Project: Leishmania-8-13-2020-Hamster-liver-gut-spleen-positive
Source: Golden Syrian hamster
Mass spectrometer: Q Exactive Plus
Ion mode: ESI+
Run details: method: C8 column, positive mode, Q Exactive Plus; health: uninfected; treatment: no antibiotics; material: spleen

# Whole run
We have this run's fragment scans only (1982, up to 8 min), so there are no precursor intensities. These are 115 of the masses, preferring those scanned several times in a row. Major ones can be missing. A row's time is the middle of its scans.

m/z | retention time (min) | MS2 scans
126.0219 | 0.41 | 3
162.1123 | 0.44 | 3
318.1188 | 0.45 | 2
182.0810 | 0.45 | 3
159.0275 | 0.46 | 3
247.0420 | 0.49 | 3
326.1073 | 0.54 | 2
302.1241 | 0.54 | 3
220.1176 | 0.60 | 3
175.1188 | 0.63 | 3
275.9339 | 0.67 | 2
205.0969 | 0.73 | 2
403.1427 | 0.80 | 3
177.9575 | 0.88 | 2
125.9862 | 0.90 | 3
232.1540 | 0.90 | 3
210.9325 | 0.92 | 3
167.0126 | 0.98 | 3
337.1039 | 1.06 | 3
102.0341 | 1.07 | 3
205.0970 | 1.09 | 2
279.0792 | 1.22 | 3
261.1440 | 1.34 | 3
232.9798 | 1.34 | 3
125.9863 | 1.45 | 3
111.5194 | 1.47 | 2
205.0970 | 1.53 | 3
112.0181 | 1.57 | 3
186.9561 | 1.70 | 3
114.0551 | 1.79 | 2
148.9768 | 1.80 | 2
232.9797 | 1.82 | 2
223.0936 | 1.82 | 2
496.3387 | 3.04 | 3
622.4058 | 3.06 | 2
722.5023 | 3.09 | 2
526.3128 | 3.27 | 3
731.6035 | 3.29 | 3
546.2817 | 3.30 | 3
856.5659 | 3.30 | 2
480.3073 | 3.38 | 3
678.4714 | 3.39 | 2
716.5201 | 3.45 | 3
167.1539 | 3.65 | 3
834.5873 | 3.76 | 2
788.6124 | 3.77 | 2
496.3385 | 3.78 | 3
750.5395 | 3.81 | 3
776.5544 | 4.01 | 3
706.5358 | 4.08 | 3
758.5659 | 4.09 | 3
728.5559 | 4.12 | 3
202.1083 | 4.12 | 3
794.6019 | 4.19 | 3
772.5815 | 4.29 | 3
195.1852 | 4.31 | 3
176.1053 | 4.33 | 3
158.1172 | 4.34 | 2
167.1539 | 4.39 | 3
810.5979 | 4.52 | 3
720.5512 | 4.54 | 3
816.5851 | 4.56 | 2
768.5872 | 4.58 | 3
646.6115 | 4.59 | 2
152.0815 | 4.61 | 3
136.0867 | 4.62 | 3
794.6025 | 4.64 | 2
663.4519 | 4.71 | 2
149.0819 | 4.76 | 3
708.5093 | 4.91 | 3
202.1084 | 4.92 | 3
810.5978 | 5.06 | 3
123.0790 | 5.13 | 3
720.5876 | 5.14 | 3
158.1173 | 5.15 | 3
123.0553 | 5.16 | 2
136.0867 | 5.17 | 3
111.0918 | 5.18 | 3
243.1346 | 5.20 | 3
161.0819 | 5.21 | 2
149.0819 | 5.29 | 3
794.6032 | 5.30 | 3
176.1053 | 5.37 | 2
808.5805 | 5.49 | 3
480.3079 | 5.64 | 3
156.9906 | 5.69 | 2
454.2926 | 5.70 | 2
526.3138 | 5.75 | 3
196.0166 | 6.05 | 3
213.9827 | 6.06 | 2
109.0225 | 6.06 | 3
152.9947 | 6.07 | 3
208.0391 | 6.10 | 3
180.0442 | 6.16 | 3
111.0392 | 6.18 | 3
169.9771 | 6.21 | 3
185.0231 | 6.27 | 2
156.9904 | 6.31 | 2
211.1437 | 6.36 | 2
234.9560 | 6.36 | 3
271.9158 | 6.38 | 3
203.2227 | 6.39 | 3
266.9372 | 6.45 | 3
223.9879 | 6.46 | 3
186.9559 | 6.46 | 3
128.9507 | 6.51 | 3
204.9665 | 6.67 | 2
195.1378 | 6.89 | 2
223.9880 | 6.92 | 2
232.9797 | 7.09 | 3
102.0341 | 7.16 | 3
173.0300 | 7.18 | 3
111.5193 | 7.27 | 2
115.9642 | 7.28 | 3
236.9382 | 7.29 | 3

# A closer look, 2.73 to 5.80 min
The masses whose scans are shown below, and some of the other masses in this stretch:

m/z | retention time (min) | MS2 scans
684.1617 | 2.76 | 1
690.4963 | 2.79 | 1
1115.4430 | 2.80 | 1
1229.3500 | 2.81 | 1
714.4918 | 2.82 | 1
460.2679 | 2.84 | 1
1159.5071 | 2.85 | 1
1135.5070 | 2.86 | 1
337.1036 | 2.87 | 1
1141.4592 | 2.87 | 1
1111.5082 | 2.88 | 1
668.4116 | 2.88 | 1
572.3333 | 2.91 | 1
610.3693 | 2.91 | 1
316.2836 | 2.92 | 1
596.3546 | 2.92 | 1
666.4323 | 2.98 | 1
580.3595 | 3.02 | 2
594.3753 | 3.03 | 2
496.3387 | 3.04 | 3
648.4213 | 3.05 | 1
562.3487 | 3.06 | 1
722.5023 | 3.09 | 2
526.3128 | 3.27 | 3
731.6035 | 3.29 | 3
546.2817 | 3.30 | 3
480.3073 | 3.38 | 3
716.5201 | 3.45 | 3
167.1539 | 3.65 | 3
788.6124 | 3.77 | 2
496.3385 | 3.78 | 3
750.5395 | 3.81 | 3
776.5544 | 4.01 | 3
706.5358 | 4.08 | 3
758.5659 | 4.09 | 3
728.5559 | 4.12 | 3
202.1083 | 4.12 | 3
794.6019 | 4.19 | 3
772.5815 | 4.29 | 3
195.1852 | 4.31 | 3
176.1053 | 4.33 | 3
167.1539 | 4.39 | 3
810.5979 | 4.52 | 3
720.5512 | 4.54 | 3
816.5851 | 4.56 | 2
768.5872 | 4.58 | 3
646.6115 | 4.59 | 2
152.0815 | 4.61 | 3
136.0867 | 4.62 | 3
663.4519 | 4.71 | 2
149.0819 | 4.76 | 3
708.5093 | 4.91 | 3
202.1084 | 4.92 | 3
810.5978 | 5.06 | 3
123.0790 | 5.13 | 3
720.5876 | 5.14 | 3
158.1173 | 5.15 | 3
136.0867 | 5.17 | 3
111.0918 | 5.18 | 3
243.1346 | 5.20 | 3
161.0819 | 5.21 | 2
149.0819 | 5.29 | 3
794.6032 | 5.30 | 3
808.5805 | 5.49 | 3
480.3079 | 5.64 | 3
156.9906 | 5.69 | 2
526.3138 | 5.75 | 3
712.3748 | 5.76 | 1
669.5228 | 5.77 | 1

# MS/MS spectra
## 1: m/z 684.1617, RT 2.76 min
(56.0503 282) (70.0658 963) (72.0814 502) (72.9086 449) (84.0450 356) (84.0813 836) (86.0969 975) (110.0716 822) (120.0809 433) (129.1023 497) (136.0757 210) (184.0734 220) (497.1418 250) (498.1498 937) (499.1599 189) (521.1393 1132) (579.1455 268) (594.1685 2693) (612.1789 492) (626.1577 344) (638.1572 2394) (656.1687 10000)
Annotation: Precursor loses CO to 656.1687, CH2O2 to 638.1572. Low-mass fragments fit 86.0969 C5H12N+, 84.0813 C5H10N+, 72.0814 C4H10N+, 70.0658 C4H8N+.

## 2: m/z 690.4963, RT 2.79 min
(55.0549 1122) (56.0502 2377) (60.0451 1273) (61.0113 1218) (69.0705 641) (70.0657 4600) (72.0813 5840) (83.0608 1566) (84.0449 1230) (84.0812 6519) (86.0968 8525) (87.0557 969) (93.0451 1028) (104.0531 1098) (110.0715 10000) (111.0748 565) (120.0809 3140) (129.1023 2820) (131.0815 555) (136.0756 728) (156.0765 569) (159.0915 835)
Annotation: Low-mass fragments fit 159.0915 C10H11N2+, 156.0765 C6H10N3O2+, 131.0815 C5H11N2O2+, 120.0809 C8H10N+, 110.0715 C5H8N3+, 93.0451 C5H5N2+, 87.0557 C3H7N2O+, 86.0968 C5H12N+, 84.0812 C5H10N+, 84.0449 C4H6NO+, 83.0608 C4H7N2+, 72.0813 C4H10N+, 70.0657 C4H8N+, 69.0705 C5H9+, 60.0451 C2H6NO+, 56.0502 C3H6N+, 55.0549 C4H7+. Possible markers: 120.0809 (phenylalanine immonium), 110.0715 (histidine immonium), 84.0812 (lysine or pipecolate immonium).

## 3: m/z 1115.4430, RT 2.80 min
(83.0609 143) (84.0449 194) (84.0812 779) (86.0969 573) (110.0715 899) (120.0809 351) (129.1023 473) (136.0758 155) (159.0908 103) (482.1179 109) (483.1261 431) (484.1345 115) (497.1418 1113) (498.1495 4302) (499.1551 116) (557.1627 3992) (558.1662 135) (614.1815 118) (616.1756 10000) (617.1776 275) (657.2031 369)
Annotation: Low-mass fragments fit 110.0715 C5H8N3+, 86.0969 C5H12N+, 84.0812 C5H10N+.

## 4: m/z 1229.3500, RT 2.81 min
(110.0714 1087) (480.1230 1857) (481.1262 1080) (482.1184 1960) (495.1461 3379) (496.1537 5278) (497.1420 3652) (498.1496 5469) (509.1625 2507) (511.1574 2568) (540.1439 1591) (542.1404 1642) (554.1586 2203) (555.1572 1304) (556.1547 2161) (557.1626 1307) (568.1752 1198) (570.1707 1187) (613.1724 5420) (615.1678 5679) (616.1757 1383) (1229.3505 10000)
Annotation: Low-mass fragments fit 110.0714 C5H8N3+. Possible markers: 110.0714 (histidine immonium).

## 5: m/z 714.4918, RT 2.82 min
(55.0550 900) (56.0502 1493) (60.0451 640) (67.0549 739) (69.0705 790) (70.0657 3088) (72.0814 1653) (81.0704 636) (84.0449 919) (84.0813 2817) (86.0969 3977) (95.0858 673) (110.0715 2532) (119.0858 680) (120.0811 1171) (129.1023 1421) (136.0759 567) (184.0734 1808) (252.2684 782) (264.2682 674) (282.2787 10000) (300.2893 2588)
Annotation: Low-mass fragments fit 120.0811 C8H10N+, 119.0858 C9H11+, 110.0715 C5H8N3+, 95.0858 C7H11+, 86.0969 C5H12N+, 84.0813 C5H10N+, 84.0449 C4H6NO+, 81.0704 C6H9+, 72.0814 C4H10N+, 70.0657 C4H8N+, 69.0705 C5H9+, 67.0549 C5H7+, 60.0451 C2H6NO+, 56.0502 C3H6N+, 55.0550 C4H7+. Possible markers: 110.0715 (histidine immonium), 84.0813 (lysine or pipecolate immonium), 70.0657 (proline immonium).

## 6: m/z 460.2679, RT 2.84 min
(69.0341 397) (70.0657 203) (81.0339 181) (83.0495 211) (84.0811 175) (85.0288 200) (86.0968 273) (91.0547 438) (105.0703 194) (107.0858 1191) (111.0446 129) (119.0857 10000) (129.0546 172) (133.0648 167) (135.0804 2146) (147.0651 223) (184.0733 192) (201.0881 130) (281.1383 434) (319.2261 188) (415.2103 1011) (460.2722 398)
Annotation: Best ion formula, uncertain: C26H38NO6+. This ion alone may not settle the call.
Peak formulas, by exact mass: m/z 91.0547 C7H7+; m/z 107.0858 C8H11+; m/z 119.0857 C9H11+; m/z 135.0804 C9H11O+; m/z 281.1383 C15H21O5+ (loss of C11H17NO); m/z 415.2103 C24H31O6+ (loss of C2H7N); m/z 460.2722 C26H38NO6+ precursor

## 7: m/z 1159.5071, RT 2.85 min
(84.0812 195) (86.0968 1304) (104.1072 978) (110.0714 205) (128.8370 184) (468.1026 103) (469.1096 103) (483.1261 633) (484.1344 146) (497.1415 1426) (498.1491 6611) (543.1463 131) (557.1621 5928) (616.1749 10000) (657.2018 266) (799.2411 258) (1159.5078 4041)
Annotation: Low-mass fragments fit 104.1072 C5H14NO+, 86.0968 C5H12N+.

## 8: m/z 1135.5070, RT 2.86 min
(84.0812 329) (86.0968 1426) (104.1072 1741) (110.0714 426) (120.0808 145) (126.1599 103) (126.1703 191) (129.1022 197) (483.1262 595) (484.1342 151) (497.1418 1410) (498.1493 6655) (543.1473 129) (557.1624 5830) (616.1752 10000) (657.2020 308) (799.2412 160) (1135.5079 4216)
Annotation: Low-mass fragments fit 104.1072 C5H14NO+, 86.0968 C5H12N+. Possible markers: 104.1072 (choline).

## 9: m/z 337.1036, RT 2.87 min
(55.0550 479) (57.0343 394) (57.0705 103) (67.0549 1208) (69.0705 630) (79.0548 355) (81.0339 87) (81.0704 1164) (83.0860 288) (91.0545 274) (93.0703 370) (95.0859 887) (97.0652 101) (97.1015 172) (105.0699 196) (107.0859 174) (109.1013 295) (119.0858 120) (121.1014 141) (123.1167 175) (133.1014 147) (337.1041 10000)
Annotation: Likely formula C18H18O5 ([M+Na]+, ion C18H18NaO5+).
Peak formulas, by exact mass: m/z 55.0550 C4H7+; m/z 57.0343 C3H5O+; m/z 57.0705 C4H9+; m/z 67.0549 C5H7+; m/z 69.0705 C5H9+; m/z 79.0548 C6H7+; m/z 81.0339 C5H5O+; m/z 81.0704 C6H9+; m/z 83.0860 C6H11+; m/z 91.0545 C7H7+; m/z 93.0703 C7H9+; m/z 95.0859 C7H11+; m/z 97.0652 C6H9O+; m/z 97.1015 C7H13+; m/z 105.0699 C8H9+; m/z 107.0859 C8H11+; m/z 109.1013 C8H13+; m/z 119.0858 C9H11+; m/z 121.1014 C9H13+; m/z 133.1014 C10H13+; m/z 337.1041 C18H18NaO5+ precursor

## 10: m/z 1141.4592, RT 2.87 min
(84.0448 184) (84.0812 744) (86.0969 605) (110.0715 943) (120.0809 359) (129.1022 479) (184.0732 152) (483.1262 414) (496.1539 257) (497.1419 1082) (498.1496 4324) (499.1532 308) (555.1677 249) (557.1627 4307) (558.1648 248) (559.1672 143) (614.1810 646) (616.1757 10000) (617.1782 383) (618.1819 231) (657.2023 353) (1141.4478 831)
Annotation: Low-mass fragments fit 110.0715 C5H8N3+, 86.0969 C5H12N+, 84.0812 C5H10N+.

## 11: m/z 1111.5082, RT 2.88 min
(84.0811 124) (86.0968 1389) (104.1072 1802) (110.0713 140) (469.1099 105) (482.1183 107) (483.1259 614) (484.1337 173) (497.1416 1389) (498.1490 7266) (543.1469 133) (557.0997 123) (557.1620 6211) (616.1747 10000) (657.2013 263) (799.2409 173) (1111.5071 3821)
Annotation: Low-mass fragments fit 104.1072 C5H14NO+, 86.0968 C5H12N+. Possible markers: 104.1072 (choline).

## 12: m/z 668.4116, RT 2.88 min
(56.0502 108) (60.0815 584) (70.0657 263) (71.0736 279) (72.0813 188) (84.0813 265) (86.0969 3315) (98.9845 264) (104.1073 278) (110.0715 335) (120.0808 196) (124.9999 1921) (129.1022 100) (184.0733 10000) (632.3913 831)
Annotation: Candidate ion formulas, none certain: C32H63NO11P+ 0.66; C37H59NNaO8+ 0.34. If right, neutral C32H62NO11P, [M+H]+. Under C32H63NO11P+: fragments: 632.3913 C32H59NO9P+, 184.0733 C5H15NO4P+, 124.9999 C2H6O4P+, 86.0969 C5H12N+, 60.0815 C3H10N+.

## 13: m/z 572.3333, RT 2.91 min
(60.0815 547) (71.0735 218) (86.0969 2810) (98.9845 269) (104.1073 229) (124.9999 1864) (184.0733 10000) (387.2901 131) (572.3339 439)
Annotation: Candidate ion formulas, none certain: C29H51NO8P+ 0.58. If right, neutral C29H50NO8P, [M+H]+. Under C29H51NO8P+: assigned ions: 184.0733 C5H15NO4P+, 124.9999 C2H6O4P+, 86.0969 C5H12N+, 60.0815 C3H10N+.

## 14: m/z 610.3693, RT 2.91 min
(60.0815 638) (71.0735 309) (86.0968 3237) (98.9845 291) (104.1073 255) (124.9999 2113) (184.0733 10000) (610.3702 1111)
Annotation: Tentatively the lipid PC 21:1;O2 (C29H56NO10P, [M+H]+).
Peak formulas, by exact mass: m/z 60.0815 C3H10N+; m/z 86.0968 C5H12N+; m/z 124.9999 C2H6O4P+; m/z 184.0733 C5H15NO4P+; m/z 610.3702 C29H57NO10P+ precursor

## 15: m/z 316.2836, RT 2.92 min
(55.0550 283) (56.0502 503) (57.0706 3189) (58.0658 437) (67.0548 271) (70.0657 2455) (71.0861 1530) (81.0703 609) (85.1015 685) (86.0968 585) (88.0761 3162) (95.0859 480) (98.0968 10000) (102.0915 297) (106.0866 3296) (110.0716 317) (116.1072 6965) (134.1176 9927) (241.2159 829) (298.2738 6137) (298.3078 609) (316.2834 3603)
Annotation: Tentatively N,N-bis(2-hydroxypropyl)dodecanamide, CCCCCCCCCCCC(=O)N(CC(C)O)CC(C)O or a related isomer (C18H37NO3, [M+H]+).
Peak formulas, by exact mass: m/z 56.0502 C3H6N+; m/z 57.0706 C4H9+; m/z 58.0658 C3H8N+; m/z 70.0657 C4H8N+; m/z 71.0861 C5H11+; m/z 81.0703 C6H9+; m/z 85.1015 C6H13+; m/z 86.0968 C5H12N+; m/z 88.0761 C4H10NO+; m/z 95.0859 C7H11+; m/z 98.0968 C6H12N+; m/z 106.0866 C4H12NO2+; m/z 116.1072 C6H14NO+; m/z 134.1176 C6H16NO2+ (loss of C12H22O); m/z 241.2159 C15H29O2+ (loss of C3H9NO); m/z 298.2738 C18H36NO2+ (loss of H2O); m/z 316.2834 C18H38NO3+ precursor

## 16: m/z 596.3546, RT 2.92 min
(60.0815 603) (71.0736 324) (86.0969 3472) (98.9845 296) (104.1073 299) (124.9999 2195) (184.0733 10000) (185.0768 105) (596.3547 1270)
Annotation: Probably PC 20:1;O2, C28H54NO10P, as [M+H]+.
Peak formulas, by exact mass: m/z 60.0815 C3H10N+; m/z 86.0969 C5H12N+; m/z 124.9999 C2H6O4P+; m/z 184.0733 C5H15NO4P+; m/z 596.3547 C28H55NO10P+ precursor

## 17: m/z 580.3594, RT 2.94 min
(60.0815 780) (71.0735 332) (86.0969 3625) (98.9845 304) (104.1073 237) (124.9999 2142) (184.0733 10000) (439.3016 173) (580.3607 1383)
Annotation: Likely formula C28H54NO9P ([M+H]+, ion C28H55NO9P+).
Peak formulas, by exact mass: m/z 60.0815 C3H10N+; m/z 86.0969 C5H12N+; m/z 124.9999 C2H6O4P+; m/z 184.0733 C5H15NO4P+; m/z 580.3607 C28H55NO9P+ precursor

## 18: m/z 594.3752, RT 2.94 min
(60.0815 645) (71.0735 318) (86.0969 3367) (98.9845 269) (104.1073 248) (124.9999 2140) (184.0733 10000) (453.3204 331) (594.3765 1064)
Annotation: Probably PC 21:1;O, C29H57NO9P, as [M]+.
Peak formulas, by exact mass: m/z 60.0815 C3H10N+; m/z 86.0969 C5H12N+; m/z 124.9999 C2H6O4P+; m/z 184.0733 C5H15NO4P+; m/z 594.3765 C29H57NO9P+ precursor

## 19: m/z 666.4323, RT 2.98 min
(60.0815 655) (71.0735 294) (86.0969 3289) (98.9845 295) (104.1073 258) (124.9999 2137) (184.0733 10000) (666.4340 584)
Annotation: Tentatively the lipid PC 25:1;O2 (C33H64NO10P, [M+H]+).
Peak formulas, by exact mass: m/z 60.0815 C3H10N+; m/z 86.0969 C5H12N+; m/z 124.9999 C2H6O4P+; m/z 184.0733 C5H15NO4P+; m/z 666.4340 C33H65NO10P+ precursor

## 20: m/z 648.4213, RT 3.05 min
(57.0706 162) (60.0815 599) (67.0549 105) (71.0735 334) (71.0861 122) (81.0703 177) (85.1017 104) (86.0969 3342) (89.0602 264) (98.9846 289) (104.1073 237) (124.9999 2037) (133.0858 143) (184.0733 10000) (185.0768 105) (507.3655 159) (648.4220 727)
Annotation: Comes out with scan 19, and the two masses fit one molecule, C33H64NO10P, as [M+H]+ there and [M+H-H2O]+ here. So this ion is probably C33H63NO9P+.
Peak formulas, by exact mass: m/z 60.0815 C3H10N+; m/z 86.0969 C5H12N+; m/z 124.9999 C2H6O4P+; m/z 184.0733 C5H15NO4P+; m/z 648.4220 C33H63NO9P+ precursor

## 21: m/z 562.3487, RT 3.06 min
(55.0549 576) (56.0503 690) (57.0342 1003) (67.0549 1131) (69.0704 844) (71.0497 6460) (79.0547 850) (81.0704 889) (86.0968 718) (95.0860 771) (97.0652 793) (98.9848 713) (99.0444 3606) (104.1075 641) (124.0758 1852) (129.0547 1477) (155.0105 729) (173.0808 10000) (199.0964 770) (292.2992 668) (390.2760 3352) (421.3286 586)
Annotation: Comes out with scan 17, and together they fit one molecule, C28H54NO9P, as [M+H]+ there and [M+H-H2O]+ here. The ion is then C28H53NO8P+.
Peak formulas, by exact mass: m/z 55.0549 C4H7+; m/z 56.0503 C3H6N+; m/z 57.0342 C3H5O+; m/z 67.0549 C5H7+; m/z 69.0704 C5H9+; m/z 71.0497 C4H7O+; m/z 79.0547 C6H7+; m/z 81.0704 C6H9+; m/z 86.0968 C5H12N+; m/z 95.0860 C7H11+; m/z 97.0652 C6H9O+; m/z 98.9848 H4O4P+; m/z 99.0444 C5H7O2+; m/z 104.1075 C5H14NO+; m/z 124.0758 C7H10NO+; m/z 129.0547 C6H9O3+; m/z 155.0105 C3H8O5P+; m/z 173.0808 C8H13O4+; m/z 199.0964 C10H15O4+; m/z 292.2992 C20H38N+; m/z 390.2760 C20H41NO4P+ (loss of C8H12O4)

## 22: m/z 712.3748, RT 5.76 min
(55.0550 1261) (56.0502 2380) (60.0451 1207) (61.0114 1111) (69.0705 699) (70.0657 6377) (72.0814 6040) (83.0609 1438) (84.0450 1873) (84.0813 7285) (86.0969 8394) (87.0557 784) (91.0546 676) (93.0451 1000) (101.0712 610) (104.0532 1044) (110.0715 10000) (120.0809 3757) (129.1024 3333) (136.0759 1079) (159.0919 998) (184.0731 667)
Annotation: Low-mass fragments fit 159.0919 C10H11N2+, 120.0809 C8H10N+, 110.0715 C5H8N3+, 101.0712 C4H9N2O+, 93.0451 C5H5N2+, 91.0546 C7H7+, 87.0557 C3H7N2O+, 86.0969 C5H12N+, 84.0813 C5H10N+, 84.0450 C4H6NO+, 83.0609 C4H7N2+, 72.0814 C4H10N+, 70.0657 C4H8N+, 69.0705 C5H9+, 60.0451 C2H6NO+, 56.0502 C3H6N+, 55.0550 C4H7+. Possible markers: 120.0809 (phenylalanine immonium), 110.0715 (histidine immonium), 84.0813 (lysine or pipecolate immonium). Candidate ion formulas, none certain: C33H54N5O12+ 0.09.

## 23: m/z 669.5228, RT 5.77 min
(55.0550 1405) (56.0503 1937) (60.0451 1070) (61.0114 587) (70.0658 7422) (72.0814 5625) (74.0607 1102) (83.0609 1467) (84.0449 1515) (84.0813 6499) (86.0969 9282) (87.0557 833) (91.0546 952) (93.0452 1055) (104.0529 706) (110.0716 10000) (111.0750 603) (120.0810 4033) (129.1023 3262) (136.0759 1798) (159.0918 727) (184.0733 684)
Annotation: Low-mass fragments fit 159.0918 C10H11N2+, 120.0810 C8H10N+, 110.0716 C5H8N3+, 93.0452 C5H5N2+, 91.0546 C7H7+, 87.0557 C3H7N2O+, 86.0969 C5H12N+, 84.0813 C5H10N+, 84.0449 C4H6NO+, 83.0609 C4H7N2+, 74.0607 C3H8NO+, 72.0814 C4H10N+, 70.0658 C4H8N+, 60.0451 C2H6NO+, 56.0503 C3H6N+, 55.0550 C4H7+. Possible markers: 120.0810 (phenylalanine immonium), 110.0716 (histidine immonium), 84.0813 (lysine or pipecolate immonium).

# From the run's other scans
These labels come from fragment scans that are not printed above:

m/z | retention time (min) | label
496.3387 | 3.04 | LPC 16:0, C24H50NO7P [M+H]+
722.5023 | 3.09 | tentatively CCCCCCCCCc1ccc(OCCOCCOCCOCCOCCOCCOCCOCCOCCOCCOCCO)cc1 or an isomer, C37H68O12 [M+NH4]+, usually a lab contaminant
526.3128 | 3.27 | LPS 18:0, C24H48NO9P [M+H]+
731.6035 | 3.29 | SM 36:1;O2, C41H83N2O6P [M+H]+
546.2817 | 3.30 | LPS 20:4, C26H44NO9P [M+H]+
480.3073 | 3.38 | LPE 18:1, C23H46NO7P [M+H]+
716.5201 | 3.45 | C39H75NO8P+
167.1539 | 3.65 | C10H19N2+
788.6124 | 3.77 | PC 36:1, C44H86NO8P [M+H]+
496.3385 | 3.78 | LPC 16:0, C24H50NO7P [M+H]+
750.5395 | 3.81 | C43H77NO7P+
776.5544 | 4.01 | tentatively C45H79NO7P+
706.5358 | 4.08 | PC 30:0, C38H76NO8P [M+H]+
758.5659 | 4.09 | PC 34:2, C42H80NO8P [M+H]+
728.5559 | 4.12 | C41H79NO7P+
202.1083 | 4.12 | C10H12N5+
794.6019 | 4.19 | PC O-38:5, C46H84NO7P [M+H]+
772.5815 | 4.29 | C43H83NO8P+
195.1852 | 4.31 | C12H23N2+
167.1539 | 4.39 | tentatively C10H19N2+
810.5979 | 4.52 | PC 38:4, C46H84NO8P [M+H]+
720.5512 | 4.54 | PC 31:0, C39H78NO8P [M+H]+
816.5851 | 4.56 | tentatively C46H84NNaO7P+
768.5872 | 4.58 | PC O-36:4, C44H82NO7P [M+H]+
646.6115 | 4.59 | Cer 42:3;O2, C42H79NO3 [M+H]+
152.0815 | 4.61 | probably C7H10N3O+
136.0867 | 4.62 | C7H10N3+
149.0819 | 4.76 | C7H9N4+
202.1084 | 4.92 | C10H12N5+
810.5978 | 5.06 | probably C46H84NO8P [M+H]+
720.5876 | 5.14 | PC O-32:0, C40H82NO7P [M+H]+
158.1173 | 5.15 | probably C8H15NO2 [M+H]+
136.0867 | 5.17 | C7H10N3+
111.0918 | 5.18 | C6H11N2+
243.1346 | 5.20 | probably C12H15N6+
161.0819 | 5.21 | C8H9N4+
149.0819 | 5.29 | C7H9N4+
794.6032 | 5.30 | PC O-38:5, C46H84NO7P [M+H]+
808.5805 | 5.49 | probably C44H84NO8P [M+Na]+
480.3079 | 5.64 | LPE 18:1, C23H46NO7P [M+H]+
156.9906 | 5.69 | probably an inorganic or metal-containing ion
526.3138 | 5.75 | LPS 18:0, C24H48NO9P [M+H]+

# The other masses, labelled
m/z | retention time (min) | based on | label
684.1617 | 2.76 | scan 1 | unknown
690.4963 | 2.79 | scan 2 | unknown
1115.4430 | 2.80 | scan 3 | unknown
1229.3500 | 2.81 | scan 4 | unknown
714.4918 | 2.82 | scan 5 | unknown
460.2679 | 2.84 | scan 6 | tentatively C26H38NO6+
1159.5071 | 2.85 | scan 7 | unknown
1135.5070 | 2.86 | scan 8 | unknown
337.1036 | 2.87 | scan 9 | probably C18H18O5 [M+Na]+
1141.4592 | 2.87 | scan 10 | unknown
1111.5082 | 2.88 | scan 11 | unknown
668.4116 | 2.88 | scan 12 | unknown
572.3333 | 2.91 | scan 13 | unknown
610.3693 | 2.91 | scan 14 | tentatively PC 21:1;O2, C29H56NO10P [M+H]+
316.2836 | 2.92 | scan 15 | tentatively N,N-bis(2-hydroxypropyl)dodecanamide or an isomer, C18H37NO3 [M+H]+, usually a lab contaminant
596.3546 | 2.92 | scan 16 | likely PC 20:1;O2, C28H54NO10P [M+H]+
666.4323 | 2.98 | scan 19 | tentatively PC 25:1;O2, C33H64NO10P [M+H]+
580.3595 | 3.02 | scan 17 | probably C28H54NO9P [M+H]+
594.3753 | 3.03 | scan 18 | likely PC 21:1;O, C29H57NO9P [M]+
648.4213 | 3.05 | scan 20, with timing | probably [M+H-H2O]+ of the molecule that gives 666.4323 (tentatively PC 25:1;O2)
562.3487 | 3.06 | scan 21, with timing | probably [M+H-H2O]+ of the molecule that gives 580.3595 (C28H54NO9P)
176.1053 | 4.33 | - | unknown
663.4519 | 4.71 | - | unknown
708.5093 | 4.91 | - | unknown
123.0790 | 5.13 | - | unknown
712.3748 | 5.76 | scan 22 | unknown
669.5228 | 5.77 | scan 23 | unknown

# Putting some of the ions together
- At 2.98 min, 2 masses probably come from one molecule, tentatively PC 25:1;O2 (C33H64NO10P): 666.4323 [M+H]+ and 648.4213 [M+H-H2O]+.
- At 3.02 min, 2 masses probably come from one molecule, C28H54NO9P: 580.3595 [M+H]+ and 562.3487 [M+H-H2O]+.